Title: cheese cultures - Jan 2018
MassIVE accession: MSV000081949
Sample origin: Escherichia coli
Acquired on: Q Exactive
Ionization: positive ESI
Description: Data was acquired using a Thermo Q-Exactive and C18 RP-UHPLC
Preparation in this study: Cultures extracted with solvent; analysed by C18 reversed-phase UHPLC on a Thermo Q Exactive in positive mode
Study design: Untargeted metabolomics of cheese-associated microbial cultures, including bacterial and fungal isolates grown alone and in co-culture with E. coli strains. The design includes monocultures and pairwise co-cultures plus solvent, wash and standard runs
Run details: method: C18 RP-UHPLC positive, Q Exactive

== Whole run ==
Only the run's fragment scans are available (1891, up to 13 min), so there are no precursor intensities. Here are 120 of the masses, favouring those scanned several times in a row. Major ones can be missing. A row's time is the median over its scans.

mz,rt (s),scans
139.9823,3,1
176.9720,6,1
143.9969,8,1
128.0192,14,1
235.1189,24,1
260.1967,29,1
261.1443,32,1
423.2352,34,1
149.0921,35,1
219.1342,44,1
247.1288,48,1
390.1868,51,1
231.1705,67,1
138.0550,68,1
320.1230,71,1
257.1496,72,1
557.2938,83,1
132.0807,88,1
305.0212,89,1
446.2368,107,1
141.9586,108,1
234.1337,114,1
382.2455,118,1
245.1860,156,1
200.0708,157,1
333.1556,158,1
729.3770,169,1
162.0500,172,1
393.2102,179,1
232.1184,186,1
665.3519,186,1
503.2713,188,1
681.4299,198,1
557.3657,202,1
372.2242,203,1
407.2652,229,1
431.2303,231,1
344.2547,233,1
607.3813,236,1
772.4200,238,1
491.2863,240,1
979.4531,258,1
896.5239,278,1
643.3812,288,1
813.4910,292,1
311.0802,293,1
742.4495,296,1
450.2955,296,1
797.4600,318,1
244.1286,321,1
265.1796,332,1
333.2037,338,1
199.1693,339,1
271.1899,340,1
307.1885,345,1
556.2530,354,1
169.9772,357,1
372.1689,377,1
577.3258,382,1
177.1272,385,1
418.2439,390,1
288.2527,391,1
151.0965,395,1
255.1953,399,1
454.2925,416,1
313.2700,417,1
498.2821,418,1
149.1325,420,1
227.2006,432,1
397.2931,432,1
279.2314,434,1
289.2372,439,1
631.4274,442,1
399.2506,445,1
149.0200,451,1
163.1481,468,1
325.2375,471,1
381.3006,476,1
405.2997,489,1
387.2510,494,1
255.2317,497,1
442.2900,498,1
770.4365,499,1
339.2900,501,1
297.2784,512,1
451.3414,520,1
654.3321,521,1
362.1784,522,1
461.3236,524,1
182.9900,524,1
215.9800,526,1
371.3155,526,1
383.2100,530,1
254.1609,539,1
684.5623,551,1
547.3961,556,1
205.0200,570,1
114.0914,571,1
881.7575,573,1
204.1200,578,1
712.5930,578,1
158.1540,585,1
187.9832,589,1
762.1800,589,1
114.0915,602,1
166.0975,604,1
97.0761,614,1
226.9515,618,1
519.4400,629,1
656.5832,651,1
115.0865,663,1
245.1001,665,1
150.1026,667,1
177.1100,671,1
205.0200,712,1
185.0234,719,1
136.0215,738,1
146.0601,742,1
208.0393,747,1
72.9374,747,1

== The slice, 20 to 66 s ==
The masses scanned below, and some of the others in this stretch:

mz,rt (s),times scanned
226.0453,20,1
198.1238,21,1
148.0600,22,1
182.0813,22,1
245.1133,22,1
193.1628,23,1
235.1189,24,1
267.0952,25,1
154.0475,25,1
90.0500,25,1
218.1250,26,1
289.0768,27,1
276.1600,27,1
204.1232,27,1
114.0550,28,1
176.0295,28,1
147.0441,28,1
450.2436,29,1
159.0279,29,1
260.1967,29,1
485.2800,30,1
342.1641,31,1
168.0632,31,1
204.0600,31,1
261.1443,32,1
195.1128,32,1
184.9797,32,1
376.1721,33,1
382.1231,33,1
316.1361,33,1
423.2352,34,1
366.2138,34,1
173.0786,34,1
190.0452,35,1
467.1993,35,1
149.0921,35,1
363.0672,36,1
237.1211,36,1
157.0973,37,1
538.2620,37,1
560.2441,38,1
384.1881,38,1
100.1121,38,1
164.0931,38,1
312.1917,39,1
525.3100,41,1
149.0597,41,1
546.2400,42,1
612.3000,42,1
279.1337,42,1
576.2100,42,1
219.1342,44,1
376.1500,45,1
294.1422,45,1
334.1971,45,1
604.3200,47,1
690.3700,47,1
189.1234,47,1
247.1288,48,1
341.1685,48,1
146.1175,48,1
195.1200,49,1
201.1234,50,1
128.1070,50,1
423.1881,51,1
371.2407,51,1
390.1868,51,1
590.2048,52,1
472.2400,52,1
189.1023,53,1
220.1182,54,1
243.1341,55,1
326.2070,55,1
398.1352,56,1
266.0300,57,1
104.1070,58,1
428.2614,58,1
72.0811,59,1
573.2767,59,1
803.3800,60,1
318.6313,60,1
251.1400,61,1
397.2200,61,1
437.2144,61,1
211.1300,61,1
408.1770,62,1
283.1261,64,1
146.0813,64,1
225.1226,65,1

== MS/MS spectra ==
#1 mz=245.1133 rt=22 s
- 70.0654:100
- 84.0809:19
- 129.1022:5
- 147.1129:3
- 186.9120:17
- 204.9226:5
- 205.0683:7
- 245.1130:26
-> Tentatively Prolylglutamic acid, O=C(O)CCC(NC(=O)C1CCCN1)C(=O)O or a related isomer (C10H16N2O5, [M+H]+). (p = 0.63). Class: Carboxylic acids and derivatives.
Peak formulas, by exact mass: 70.0654 C4H8N+ (loss of C6H9NO5) | 84.0809 C5H10N+ (loss of C5H7NO5) | 129.1022 C6H13N2O+ (loss of C4H4O4) | 245.1130 precursor

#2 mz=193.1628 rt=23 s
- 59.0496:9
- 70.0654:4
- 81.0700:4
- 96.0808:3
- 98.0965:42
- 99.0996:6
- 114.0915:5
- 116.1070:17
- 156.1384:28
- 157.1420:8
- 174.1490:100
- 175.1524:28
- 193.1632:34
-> Likely Triisopropanolamine, CC(O)CN(CC(C)O)CC(C)O (C9H21NO3, [M+H]+). (p = 0.82) Class: Organonitrogen compounds. The selected precursor is its M+1 isotope peak.

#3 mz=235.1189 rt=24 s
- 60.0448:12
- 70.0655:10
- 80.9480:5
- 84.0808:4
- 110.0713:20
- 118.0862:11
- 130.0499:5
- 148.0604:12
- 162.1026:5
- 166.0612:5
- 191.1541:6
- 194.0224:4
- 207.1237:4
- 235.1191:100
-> Likely Cyclo(his-pro), O=C1C(Cc2cnc[nH]2)N=C(O)C2CCCN12 (C11H14N4O2, [M+H]+). (p = 0.73). Class: Carboxylic acids and derivatives.
Structure candidates for C11H14N4O2 [M+H]+, most likely first: Cyclo(his-pro), O=C1C(Cc2cnc[nH]2)N=C(O)C2CCCN12, p=0.73 | none of these, p=0.27
Peak formulas, by exact mass: 60.0448 C2H6NO+ (loss of C9H9N3O) | 70.0655 C4H8N+ pyrrolinium (proline/pyrrolidine immonium) | 84.0808 C5H10N+ (loss of C6H5N3O2) | 110.0713 C5H8N3+ histidine immonium | 118.0862 C5H12NO2+ (loss of C6H3N3) | 162.1026 C9H12N3+ (loss of C2H3NO2) | 166.0612 C7H8N3O2+ (loss of C4H7N) | 207.1237 C10H15N4O+ (loss of CO) | 235.1191 precursor

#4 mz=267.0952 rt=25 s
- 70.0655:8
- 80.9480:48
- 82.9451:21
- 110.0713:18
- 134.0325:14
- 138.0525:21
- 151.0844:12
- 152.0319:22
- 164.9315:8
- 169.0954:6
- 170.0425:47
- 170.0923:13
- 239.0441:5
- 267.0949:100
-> Appears at about the same time as scan 1, and together they fit one molecule, C10H16N2O5, as [M+H]+ there and [M+Na]+ here. That would make the ion C10H16N2NaO5+.
Structure candidates for C10H16N2O5 [M+Na]+, most likely first: Prolylglutamic acid, O=C(O)CCC(NC(=O)C1CCCN1)C(=O)O, p=0.08 | Glu-Pro, NC(CCC(=O)O)C(=O)N1CCCC1C(=O)O, p=0.04 | none of these, p=0.88
Peak formulas, by exact mass: 70.0655 C4H8N+ (loss of C6H8NNaO5) | 138.0525 C5H9NNaO2+ (loss of C5H7NO3) | 151.0844 C6H12N2NaO+ (loss of C4H4O4) | 152.0319 C5H7NNaO3+ (loss of C5H9NO2) | 169.0954 C6H14N2NaO2+ (loss of C4H2O3) | 170.0425 C5H9NNaO4+ (loss of C5H7NO) | 267.0949 precursor

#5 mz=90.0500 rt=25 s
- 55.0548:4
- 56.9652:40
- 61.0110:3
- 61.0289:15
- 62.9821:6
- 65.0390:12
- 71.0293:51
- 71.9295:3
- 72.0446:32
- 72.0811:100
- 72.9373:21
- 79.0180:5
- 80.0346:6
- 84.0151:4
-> Formula: undetermined. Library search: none.

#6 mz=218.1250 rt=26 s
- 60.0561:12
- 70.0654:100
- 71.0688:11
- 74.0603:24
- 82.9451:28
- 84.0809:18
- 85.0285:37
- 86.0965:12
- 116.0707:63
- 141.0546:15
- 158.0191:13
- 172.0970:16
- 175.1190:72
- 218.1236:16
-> Likely formula C7H15N5O3 ([M+H]+, ion C7H16N5O3+). (p = 0.92). Class: Carboxylic acids and derivatives. A better scan would help confirm this.
Structure candidates for C7H15N5O3 [M+H]+, most likely first: NC(=O)NC(CCCN=C(N)N)C(=O)O, p=0.44 | none of these, p=0.56
Peak formulas, by exact mass: 70.0654 C4H8N+ (loss of C3H8N4O3) | 74.0603 C3H8NO+ (loss of C4H8N4O2) | 84.0809 C5H10N+ (loss of C2H6N4O3) | 85.0285 C4H5O2+ (loss of C3H11N5O) | 86.0965 C5H12N+ (loss of C2H4N4O3) | 116.0707 C5H10NO2+ (loss of C2H6N4O) | 175.1190 C6H15N4O2+ (loss of HNCO) | 218.1236 precursor

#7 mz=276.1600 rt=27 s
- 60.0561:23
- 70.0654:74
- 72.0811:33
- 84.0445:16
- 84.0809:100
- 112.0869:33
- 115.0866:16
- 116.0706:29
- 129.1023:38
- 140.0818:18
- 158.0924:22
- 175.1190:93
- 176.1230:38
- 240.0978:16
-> Best ion formula, uncertain: C16H22NO3+.

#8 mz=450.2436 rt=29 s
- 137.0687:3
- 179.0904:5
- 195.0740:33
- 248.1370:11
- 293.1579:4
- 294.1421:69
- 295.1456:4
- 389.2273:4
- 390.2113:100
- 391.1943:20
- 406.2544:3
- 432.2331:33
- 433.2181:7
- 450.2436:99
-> Best ion formula, uncertain: C18H33N7NaO5+. (p = 0.88).
Peak formulas, by exact mass: 179.0904 C6H12N4NaO+ | 195.0740 C7H12N2NaO3+ | 248.1370 C11H19N3NaO2+ | 294.1421 C12H21N3NaO4+ (loss of C6H12N4O) | 390.2113 C17H29N5NaO4+ (loss of CH4N2O) | 391.1943 C17H28N4NaO5+ (loss of CH5N3) | 432.2331 C18H31N7NaO4+ (loss of H2O) | 433.2181 C18H30N6NaO5+ (loss of NH3) | 450.2436 precursor

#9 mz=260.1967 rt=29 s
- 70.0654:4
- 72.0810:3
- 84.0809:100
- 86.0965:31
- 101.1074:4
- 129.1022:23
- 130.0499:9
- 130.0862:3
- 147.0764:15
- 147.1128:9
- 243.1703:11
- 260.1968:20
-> Tentatively H-Lys-Leu-OH, CC(C)CC(NC(=O)C(N)CCCCN)C(=O)O or a related isomer (C12H25N3O3, [M+H]+). (p = 0.56). Class: Carboxylic acids and derivatives.
Peak formulas, by exact mass: 84.0809 C5H10N+ (loss of C7H16N2O3) | 86.0965 C5H12N+ (loss of C7H14N2O3) | 101.1074 C5H13N2+ (loss of C7H13NO3) | 129.1022 C6H13N2O+ (loss of C6H13NO2) | 130.0499 C5H8NO3+ (loss of C7H18N2) | 147.0764 C5H11N2O3+ (loss of C7H15N) | 147.1128 C6H15N2O2+ (loss of C6H11NO) | 243.1703 C12H23N2O3+ (loss of NH3) | 260.1968 precursor

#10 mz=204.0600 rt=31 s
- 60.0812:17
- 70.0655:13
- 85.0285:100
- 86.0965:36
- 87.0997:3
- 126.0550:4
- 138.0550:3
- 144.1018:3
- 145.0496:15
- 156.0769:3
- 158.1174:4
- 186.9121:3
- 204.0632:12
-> Formula: undetermined. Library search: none.

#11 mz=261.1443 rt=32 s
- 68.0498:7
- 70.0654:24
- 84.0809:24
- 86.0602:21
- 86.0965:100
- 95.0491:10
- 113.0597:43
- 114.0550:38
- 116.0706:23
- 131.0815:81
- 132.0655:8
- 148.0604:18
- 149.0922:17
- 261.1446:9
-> Likely CC(=CC(=O)N(O)CCCC(N)C(=O)O)CCO (C11H20N2O5, [M+H]+). (p = 0.76).
Structure candidates for C11H20N2O5 [M+H]+, most likely first: CC(=CC(=O)N(O)CCCC(N)C(=O)O)CCO, p=0.76 | none of these, p=0.24
Peak formulas, by exact mass: 68.0498 C4H6N+ (loss of C7H15NO5) | 70.0654 C4H8N+ (loss of C7H13NO5) | 84.0809 C5H10N+ (loss of C6H11NO5) | 86.0602 C4H8NO+ (loss of C7H13NO4) | 86.0965 C5H12N+ (loss of C6H9NO5) | 95.0491 C6H7O+ (loss of C5H14N2O4) | 113.0597 C6H9O2+ (piece *C(=O)C=C(C)CCO) | 114.0550 C5H8NO2+ (loss of C6H13NO3) | 116.0706 C5H10NO2+ (piece *CCCC(N)C(=O)O) | 131.0815 C5H11N2O2+ (loss of C6H10O3) | 132.0655 C5H10NO3+ (loss of C6H11NO2) | 148.0604 C5H10NO4+ (loss of C6H11NO) | 149.0922 C5H13N2O3+ (piece *N(O)CCCC(N)C(=O)O) | 261.1446 precursor

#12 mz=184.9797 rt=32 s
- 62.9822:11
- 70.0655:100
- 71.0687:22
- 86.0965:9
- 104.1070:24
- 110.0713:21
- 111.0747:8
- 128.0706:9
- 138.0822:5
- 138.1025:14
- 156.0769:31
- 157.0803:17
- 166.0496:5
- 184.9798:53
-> Likely inorganic or metal-containing ion. A better scan would help confirm this. (p = 0.78)

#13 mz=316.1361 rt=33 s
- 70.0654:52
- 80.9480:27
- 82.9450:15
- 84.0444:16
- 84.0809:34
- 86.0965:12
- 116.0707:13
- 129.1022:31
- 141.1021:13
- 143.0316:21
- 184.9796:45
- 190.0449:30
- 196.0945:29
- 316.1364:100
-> By mass alone: 141.1021 C7H13N2O+, 129.1022 C6H13N2O+, 116.0707 C5H10NO2+, 86.0965 C5H12N+, 84.0809 C5H10N+, 84.0444 C4H6NO+, 70.0654 C4H8N+. Formula: undetermined. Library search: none.

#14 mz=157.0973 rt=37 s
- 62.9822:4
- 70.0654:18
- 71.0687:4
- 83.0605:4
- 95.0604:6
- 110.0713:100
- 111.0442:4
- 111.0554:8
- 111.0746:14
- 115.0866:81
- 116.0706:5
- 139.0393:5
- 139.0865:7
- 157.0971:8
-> Likely formula C7H12N2O2 ([M+H]+, ion C7H13N2O2+).

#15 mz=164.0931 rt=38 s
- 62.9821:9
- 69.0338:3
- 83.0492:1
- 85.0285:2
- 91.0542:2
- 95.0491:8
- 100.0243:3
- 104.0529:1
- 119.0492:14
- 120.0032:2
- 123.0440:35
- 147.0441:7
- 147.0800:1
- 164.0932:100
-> Best ion formula, uncertain: C7H10N5+.

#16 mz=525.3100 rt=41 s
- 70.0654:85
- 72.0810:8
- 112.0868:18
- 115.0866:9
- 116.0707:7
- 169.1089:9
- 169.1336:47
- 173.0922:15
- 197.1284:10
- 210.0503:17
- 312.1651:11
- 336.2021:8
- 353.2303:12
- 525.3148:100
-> By mass alone: 173.0922 C7H13N2O3+, 169.1336 C9H17N2O+, 116.0707 C5H10NO2+, 115.0866 C5H11N2O+, 112.0868 C5H10N3+, 72.0810 C4H10N+, 70.0654 C4H8N+. Formula: undetermined. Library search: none.

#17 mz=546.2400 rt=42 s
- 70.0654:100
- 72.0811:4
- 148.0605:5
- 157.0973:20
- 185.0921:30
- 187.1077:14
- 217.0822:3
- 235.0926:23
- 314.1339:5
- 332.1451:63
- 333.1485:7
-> Likely formula C22H35N5O11 ([M+H]+, ion C22H36N5O11+). A better scan would help confirm this. (p = 0.92).
Structure candidates for C22H35N5O11 [M+H]+, most likely first: CC(C)C(NC(=O)C(N)CC(=O)O)C(=O)N1CCCC1C(=O)NC(CO)C(=O)NC(CCC(=O)O)C(=O)O (in silico), p=0.19 | none of these, p=0.81
Peak formulas, by exact mass: 70.0654 C4H8N+ | 72.0811 C4H10N+ | 148.0605 C5H10NO4+ | 157.0973 C7H13N2O2+ | 185.0921 C8H13N2O3+ | 187.1077 C8H15N2O3+ | 235.0926 C8H15N2O6+ | 314.1339 C13H20N3O6+ | 332.1451 C13H22N3O7+

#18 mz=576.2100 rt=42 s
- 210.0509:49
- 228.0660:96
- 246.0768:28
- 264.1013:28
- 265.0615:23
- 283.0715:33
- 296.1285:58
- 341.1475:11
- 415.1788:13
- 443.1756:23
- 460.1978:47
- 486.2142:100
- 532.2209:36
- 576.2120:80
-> Losses from the precursor: CO2 to 532.2209. Formula: undetermined. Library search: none.

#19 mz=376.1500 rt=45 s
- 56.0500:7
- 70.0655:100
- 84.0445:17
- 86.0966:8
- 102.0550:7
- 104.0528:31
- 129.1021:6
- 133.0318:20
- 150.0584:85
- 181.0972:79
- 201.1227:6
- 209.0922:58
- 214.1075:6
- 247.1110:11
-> By mass alone: 129.1021 C6H13N2O+, 102.0550 C4H8NO2+, 86.0966 C5H12N+, 84.0445 C4H6NO+, 70.0655 C4H8N+, 56.0500 C3H6N+. Formula: undetermined. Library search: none.

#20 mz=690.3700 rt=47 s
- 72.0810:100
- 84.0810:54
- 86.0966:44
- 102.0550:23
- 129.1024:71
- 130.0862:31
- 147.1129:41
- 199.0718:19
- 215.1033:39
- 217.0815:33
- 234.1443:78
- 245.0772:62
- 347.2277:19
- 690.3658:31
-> By mass alone: 147.1129 C6H15N2O2+, 130.0862 C6H12NO2+, 129.1024 C6H13N2O+, 102.0550 C4H8NO2+, 86.0966 C5H12N+, 84.0810 C5H10N+, 72.0810 C4H10N+. Formula: undetermined. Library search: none.

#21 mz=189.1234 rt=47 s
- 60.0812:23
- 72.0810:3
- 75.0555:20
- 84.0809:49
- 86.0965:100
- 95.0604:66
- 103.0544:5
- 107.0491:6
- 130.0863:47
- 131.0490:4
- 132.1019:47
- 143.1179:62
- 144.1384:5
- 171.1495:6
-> Tentatively Gly-Ile, CCC(C)C(NC(=O)CN)C(=O)O or a related isomer (C8H16N2O3, [M+H]+). (p = 0.55).
Peak formulas, by exact mass: 60.0812 C3H10N+ (loss of C5H7NO3) | 75.0555 C2H7N2O+ (loss of C6H10O2) | 84.0809 C5H10N+ (loss of C3H7NO3) | 86.0965 C5H12N+ (loss of C3H5NO3) | 95.0604 C5H7N2+ | 107.0491 C7H7O+ | 130.0863 C6H12NO2+ (loss of C2H5NO) | 132.1019 C6H14NO2+ (loss of C2H3NO) | 143.1179 C7H15N2O+ (loss of CH2O2)

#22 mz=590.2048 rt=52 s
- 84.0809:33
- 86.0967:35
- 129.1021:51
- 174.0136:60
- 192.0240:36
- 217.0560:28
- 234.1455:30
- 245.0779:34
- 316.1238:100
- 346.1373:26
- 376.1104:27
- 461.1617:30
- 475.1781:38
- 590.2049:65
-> Losses from the precursor: C5H7NO3 to 461.1617. By mass alone: 129.1021 C6H13N2O+, 86.0967 C5H12N+, 84.0809 C5H10N+. Formula: undetermined. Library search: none.

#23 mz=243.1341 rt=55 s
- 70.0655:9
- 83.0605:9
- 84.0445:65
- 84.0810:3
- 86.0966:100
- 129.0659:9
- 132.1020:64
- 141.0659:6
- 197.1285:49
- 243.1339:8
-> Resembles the [M+H]+ spectrum of Pyroglutamylvaline (CC(C)C(NC(=O)C1CCC(=O)N1)C(=O)O, m/z 229.1183); the precursor differs by +CH2. So [M+H]+ of C11H18N2O4. Most simply one more CH2 (methylated form or homolog), position undetermined. The formula is firmer than the structure.
Peak formulas, by exact mass: 70.0655 C4H8N+ (loss of C7H11NO4) | 84.0445 C4H6NO+ (loss of C7H13NO3) | 84.0810 C5H10N+ (loss of C6H9NO4) | 86.0966 C5H12N+ (loss of C6H7NO4) | 129.0659 C5H9N2O2+ (loss of C6H10O2) | 132.1020 C6H14NO2+ (loss of C5H5NO2) | 197.1285 C10H17N2O2+ (loss of CH2O2) | 243.1339 precursor

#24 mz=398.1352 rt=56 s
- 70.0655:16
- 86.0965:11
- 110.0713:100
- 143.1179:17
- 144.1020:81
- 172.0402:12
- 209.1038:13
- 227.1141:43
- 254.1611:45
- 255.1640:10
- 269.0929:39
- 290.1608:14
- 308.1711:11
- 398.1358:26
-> Best ion formula, uncertain: C15H25N3NaO6S+. A better scan would help confirm this. (p = 0.67).
Peak formulas, by exact mass: 70.0655 C4H8N+ | 86.0965 C5H12N+ | 110.0713 C5H8N3+ | 143.1179 C7H15N2O+ | 144.1020 C7H14NO2+ | 209.1038 C11H15NO3+• | 269.0929 C10H18N2NaO3S+ (loss of C5H7NO3) | 290.1608 C13H24NO6+ (loss of C2HN2NaS) | 398.1358 precursor

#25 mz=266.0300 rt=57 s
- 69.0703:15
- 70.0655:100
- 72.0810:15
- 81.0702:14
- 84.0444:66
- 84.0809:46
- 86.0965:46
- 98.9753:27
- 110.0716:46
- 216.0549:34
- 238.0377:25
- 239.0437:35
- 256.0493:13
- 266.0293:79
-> Formula candidates: C12H12NO2S2+, score 0.20; C6H13NNaO7S+, score 0.13. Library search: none.

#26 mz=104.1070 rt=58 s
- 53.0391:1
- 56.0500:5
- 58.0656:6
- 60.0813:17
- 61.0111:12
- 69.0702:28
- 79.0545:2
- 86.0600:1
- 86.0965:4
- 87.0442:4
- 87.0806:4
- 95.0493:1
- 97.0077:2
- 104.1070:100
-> Composition C5H14NO+; not identified further. (p = 0.99).
Peak formulas, by exact mass: 56.0500 C3H6N+ | 58.0656 C3H8N+ (loss of C2H6O) | 60.0813 C3H10N+ (loss of C2H4O) | 69.0702 C5H9+ (loss of H2O + NH3) | 86.0965 C5H12N+ (loss of H2O) | 87.0806 C5H11O+ (loss of NH3) | 104.1070 precursor

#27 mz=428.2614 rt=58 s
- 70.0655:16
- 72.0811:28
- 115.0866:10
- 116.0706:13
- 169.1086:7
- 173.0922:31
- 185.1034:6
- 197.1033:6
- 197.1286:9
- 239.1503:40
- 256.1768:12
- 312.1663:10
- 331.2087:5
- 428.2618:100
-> Likely formula C18H33N7O5 ([M+H]+, ion C18H34N7O5+). (p = 1.00).
Structure candidates for C18H33N7O5 [M+H]+, most likely first: CC(C)C(N)C(=O)NC(CCCNC(=N)N)C(=O)NCC(=O)N1CCCC1C(=O)O (in silico), p=0.17 | none of these, p=0.83
Peak formulas, by exact mass: 70.0655 C4H8N+ | 72.0811 C4H10N+ | 115.0866 C5H11N2O+ | 116.0706 C5H10NO2+ | 169.1086 C7H13N4O+ | 173.0922 C7H13N2O3+ | 185.1034 C7H13N4O2+ | 197.1033 C8H13N4O2+ | 197.1286 C10H17N2O2+ | 239.1503 C11H19N4O2+ (loss of C7H15N3O3) | 256.1768 C11H22N5O2+ (loss of C7H12N2O3) | 312.1663 C13H22N5O4+ (loss of C5H12N2O) | 331.2087 C13H27N6O4+ (loss of C5H7NO) | 428.2618 precursor

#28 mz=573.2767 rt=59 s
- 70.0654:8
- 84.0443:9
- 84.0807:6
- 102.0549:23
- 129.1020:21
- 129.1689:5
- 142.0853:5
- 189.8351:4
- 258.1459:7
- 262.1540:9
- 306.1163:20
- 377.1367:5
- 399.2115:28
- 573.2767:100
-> By mass alone: 129.1020 C6H13N2O+, 102.0549 C4H8NO2+, 84.0807 C5H10N+, 84.0443 C4H6NO+, 70.0654 C4H8N+. Formula: undetermined. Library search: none.

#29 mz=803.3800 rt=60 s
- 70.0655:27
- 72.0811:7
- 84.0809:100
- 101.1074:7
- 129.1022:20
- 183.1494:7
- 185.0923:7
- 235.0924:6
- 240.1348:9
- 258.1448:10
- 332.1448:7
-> Composition C33H55N8O15+; not identified further. (p = 0.90).
Peak formulas, by exact mass: 70.0655 C4H8N+ | 72.0811 C4H10N+ | 84.0809 C5H10N+ | 101.1074 C5H13N2+ | 129.1022 C6H13N2O+ | 183.1494 C10H19N2O+ | 185.0923 C8H13N2O3+ | 235.0924 C8H15N2O6+ | 240.1348 C11H18N3O3+ | 258.1448 C11H20N3O4+

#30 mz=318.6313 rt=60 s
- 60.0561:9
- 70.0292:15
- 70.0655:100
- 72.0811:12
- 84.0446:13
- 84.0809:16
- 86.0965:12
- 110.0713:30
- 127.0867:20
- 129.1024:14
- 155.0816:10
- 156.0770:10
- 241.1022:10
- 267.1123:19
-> By mass alone: 110.0713 C5H8N3+, 86.0965 C5H12N+, 84.0809 C5H10N+, 84.0446 C4H6NO+, 72.0811 C4H10N+, 70.0655 C4H8N+, 70.0292 C3H4NO+. Formula: undetermined. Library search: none.

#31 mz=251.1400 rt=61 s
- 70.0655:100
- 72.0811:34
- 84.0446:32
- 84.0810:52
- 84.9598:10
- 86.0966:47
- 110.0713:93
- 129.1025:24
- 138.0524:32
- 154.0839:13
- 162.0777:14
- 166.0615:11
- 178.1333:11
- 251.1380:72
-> By mass alone: 129.1025 C6H13N2O+, 86.0966 C5H12N+, 84.0810 C5H10N+, 84.0446 C4H6NO+, 72.0811 C4H10N+, 70.0655 C4H8N+. Formula: undetermined. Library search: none.

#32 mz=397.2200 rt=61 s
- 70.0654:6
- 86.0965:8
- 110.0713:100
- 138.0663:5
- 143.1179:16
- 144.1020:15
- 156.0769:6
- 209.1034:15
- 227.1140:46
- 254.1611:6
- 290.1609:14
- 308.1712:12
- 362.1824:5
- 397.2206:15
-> Likely formula C17H28N6O5 ([M+H]+, ion C17H29N6O5+). (p = 0.99). Class: Polypeptides.
Structure candidates for C17H28N6O5 [M+H]+, most likely first: CC(C)CC(NC(=O)CN)C(=O)NC(Cc1cnc[nH]1)C(=O)NC(C)C(=O)O (in silico), p=0.12 | CCC(C)C(NC(=O)CN)C(=O)NC(Cc1cnc[nH]1)C(=O)NC(C)C(=O)O (in silico), p=0.10 | none of these, p=0.78
Peak formulas, by exact mass: 70.0654 C4H8N+ | 86.0965 C5H12N+ | 110.0713 C5H8N3+ | 138.0663 C6H8N3O+ | 143.1179 C7H15N2O+ | 144.1020 C7H14NO2+ | 156.0769 C6H10N3O2+ | 209.1034 C9H13N4O2+ (loss of C8H16N2O3) | 227.1140 C9H15N4O3+ (loss of C8H14N2O2) | 254.1611 C11H20N5O2+ (loss of C6H9NO3) | 290.1609 C14H20N5O2+ (loss of C3H9NO3) | 308.1712 C14H22N5O3+ (loss of C3H7NO2) | 362.1824 C17H24N5O4+ (loss of H2O + NH3) | 397.2206 precursor

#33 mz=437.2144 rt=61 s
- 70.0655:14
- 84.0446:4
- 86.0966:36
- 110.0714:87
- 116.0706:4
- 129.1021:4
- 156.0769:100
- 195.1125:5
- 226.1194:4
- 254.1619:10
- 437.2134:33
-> Composition C19H29N6O6+; not identified further. (p = 0.96). Class: Polypeptides.
Peak formulas, by exact mass: 70.0655 C4H8N+ | 84.0446 C4H6NO+ | 86.0966 C5H12N+ | 110.0714 C5H8N3+ | 116.0706 C5H10NO2+ | 156.0769 C6H10N3O2+ | 195.1125 C10H15N2O2+ | 226.1194 C10H16N3O3+ | 254.1619 C11H20N5O2+ (loss of C8H9NO4) | 437.2134 precursor

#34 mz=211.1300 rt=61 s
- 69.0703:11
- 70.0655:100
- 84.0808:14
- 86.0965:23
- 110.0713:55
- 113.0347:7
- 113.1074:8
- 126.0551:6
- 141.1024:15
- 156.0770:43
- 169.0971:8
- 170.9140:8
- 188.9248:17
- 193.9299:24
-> By mass alone: 169.0971 C8H13N2O2+, 156.0770 C6H10N3O2+, 141.1024 C7H13N2O+, 110.0713 C5H8N3+, 86.0965 C5H12N+, 69.0703 C5H9+. Formula: undetermined. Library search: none.

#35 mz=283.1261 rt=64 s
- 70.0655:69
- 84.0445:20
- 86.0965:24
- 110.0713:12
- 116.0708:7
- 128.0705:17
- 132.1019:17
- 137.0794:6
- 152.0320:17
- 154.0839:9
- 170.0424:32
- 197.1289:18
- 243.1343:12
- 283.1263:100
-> Likely formula C11H20N2O5 ([M+Na]+, ion C11H20N2NaO5+). (p = 0.97). Class: Carboxylic acids and derivatives.
Peak formulas, by exact mass: 70.0655 C4H8N+ | 84.0445 C4H6NO+ (loss of C7H14NNaO4) | 86.0965 C5H12N+ (loss of C6H8NNaO5) | 116.0708 C5H10NO2+ (loss of C6H10NNaO3) | 128.0705 C6H10NO2+ (loss of C5H10NNaO3) | 132.1019 C6H14NO2+ (loss of C5H6NNaO3) | 152.0320 C5H7NNaO3+ (loss of C6H13NO2) | 154.0839 C6H13NNaO2+ (loss of C5H7NO3) | 170.0424 C5H9NNaO4+ (loss of C6H11NO) | 197.1289 C10H17N2O2+ (loss of CH3NaO3) | 243.1343 C11H19N2O4+ (loss of HNaO) | 283.1263 precursor

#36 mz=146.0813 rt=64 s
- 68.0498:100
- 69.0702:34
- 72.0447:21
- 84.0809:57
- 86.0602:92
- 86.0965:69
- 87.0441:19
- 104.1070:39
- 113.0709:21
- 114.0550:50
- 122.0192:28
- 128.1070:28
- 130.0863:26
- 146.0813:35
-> Likely formula C6H11NO3 ([M+H]+, ion C6H12NO3+). (p = 0.84).
Peak formulas, by exact mass: 68.0498 C4H6N+ (loss of C2H6O3) | 69.0702 C5H9+ (loss of CH3NO3) | 72.0447 C3H6NO+ (loss of C3H6O2) | 84.0809 C5H10N+ (loss of CH2O3) | 86.0602 C4H8NO+ (loss of C2H4O2) | 87.0441 C4H7O2+ (loss of C2H5NO) | 114.0550 C5H8NO2+ (loss of CH4O) | 146.0813 precursor

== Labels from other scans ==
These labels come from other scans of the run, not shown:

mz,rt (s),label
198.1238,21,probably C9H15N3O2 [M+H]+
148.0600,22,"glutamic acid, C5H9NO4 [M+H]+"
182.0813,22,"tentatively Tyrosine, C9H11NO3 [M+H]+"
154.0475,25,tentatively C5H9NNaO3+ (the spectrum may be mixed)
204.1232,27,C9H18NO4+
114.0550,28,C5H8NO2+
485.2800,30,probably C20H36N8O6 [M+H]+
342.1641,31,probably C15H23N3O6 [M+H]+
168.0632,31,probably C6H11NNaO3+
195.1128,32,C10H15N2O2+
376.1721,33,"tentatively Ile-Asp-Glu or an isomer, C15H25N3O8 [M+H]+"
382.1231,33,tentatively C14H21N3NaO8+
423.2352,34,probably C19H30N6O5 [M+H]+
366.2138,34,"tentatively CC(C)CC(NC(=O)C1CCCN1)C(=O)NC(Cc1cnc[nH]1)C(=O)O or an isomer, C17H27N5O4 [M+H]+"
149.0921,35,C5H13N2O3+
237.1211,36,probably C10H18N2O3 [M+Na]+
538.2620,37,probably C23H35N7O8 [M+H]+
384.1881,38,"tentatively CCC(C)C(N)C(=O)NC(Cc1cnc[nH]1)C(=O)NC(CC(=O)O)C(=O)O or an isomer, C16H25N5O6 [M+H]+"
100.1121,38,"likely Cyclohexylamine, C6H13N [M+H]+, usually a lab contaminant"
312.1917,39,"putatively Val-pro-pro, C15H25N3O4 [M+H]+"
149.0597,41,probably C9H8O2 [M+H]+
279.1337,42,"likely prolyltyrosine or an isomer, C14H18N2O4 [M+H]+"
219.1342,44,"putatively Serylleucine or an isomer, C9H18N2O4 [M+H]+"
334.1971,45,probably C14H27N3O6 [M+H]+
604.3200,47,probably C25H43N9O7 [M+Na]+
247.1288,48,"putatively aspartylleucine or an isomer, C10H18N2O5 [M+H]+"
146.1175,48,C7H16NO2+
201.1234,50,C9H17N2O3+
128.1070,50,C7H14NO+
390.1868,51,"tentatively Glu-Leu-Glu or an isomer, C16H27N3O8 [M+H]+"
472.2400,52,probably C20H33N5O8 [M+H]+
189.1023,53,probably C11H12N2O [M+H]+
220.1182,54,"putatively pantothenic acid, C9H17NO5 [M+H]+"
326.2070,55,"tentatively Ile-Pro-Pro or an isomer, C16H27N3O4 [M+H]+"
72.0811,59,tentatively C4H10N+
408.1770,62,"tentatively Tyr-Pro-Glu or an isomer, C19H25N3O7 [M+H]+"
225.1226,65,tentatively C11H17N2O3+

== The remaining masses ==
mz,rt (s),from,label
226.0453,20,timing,probably [M+2Na-H]+ of the molecule that gives 182.0813 (tentatively Tyrosine)
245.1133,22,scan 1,"tentatively Prolylglutamic acid or an isomer, C10H16N2O5 [M+H]+"
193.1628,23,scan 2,perhaps an isotope peak of C9H22NO3+
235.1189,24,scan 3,"likely Cyclo(his-pro), C11H14N4O2 [M+H]+"
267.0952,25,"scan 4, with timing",probably [M+Na]+ of the molecule that gives 245.1133 (tentatively Prolylglutamic acid or an isomer)
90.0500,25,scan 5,unknown
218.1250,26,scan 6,probably C7H15N5O3 [M+H]+
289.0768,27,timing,probably [M+2Na-H]+ of the molecule that gives 245.1133 (tentatively Prolylglutamic acid or an isomer)
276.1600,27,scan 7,tentatively C16H22NO3+
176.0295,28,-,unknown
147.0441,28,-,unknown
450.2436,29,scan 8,tentatively C18H33N7NaO5+
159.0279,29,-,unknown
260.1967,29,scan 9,"tentatively H-Lys-Leu-OH or an isomer, C12H25N3O3 [M+H]+"
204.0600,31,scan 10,unknown
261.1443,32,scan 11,"likely CC(=CC(=O)N(O)CCCC(N)C(=O)O)CCO, C11H20N2O5 [M+H]+"
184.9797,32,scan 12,probably an inorganic or metal-containing ion
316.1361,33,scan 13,unknown
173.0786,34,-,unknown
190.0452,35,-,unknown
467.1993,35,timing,probably [M+2Na-H]+ of the molecule that gives 423.2352 (C19H30N6O5)
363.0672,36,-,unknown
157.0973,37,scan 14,probably C7H12N2O2 [M+H]+
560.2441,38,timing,probably [M+Na]+ of the molecule that gives 538.2620 (C23H35N7O8)
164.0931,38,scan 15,tentatively C7H10N5+
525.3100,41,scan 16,unknown
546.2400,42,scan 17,probably C22H35N5O11 [M+H]+
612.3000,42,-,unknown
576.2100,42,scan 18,unknown
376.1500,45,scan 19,unknown
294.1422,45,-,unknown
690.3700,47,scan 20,unknown
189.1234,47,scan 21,"tentatively Gly-Ile or an isomer, C8H16N2O3 [M+H]+"
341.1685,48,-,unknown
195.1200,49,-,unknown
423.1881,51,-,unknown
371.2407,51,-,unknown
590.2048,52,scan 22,unknown
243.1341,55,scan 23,probably C11H18N2O4 [M+H]+
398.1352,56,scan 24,tentatively C15H25N3NaO6S+
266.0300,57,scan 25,unknown
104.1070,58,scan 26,C5H14NO+
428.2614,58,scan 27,probably C18H33N7O5 [M+H]+
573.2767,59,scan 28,unknown
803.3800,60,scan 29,C33H55N8O15+
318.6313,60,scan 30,unknown
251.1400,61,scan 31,unknown
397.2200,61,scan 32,probably C17H28N6O5 [M+H]+
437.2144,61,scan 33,C19H29N6O6+
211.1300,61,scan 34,unknown
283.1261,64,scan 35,probably C11H20N2O5 [M+Na]+
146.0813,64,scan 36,probably C6H11NO3 [M+H]+

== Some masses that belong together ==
- At 22 s, 2 masses probably come from one molecule, tentatively Tyrosine (C9H11NO3): 182.0813 [M+H]+ and 226.0453 [M+2Na-H]+.
- At 22 s, 3 masses probably come from one molecule, tentatively Prolylglutamic acid or an isomer (C10H16N2O5): 245.1133 [M+H]+, 267.0952 [M+Na]+ and 289.0768 [M+2Na-H]+.
- At 34 s, 2 masses probably come from one molecule, C19H30N6O5: 423.2352 [M+H]+ and 467.1993 [M+2Na-H]+.
- At 37 s, 2 masses probably come from one molecule, C23H35N7O8: 538.2620 [M+H]+ and 560.2441 [M+Na]+.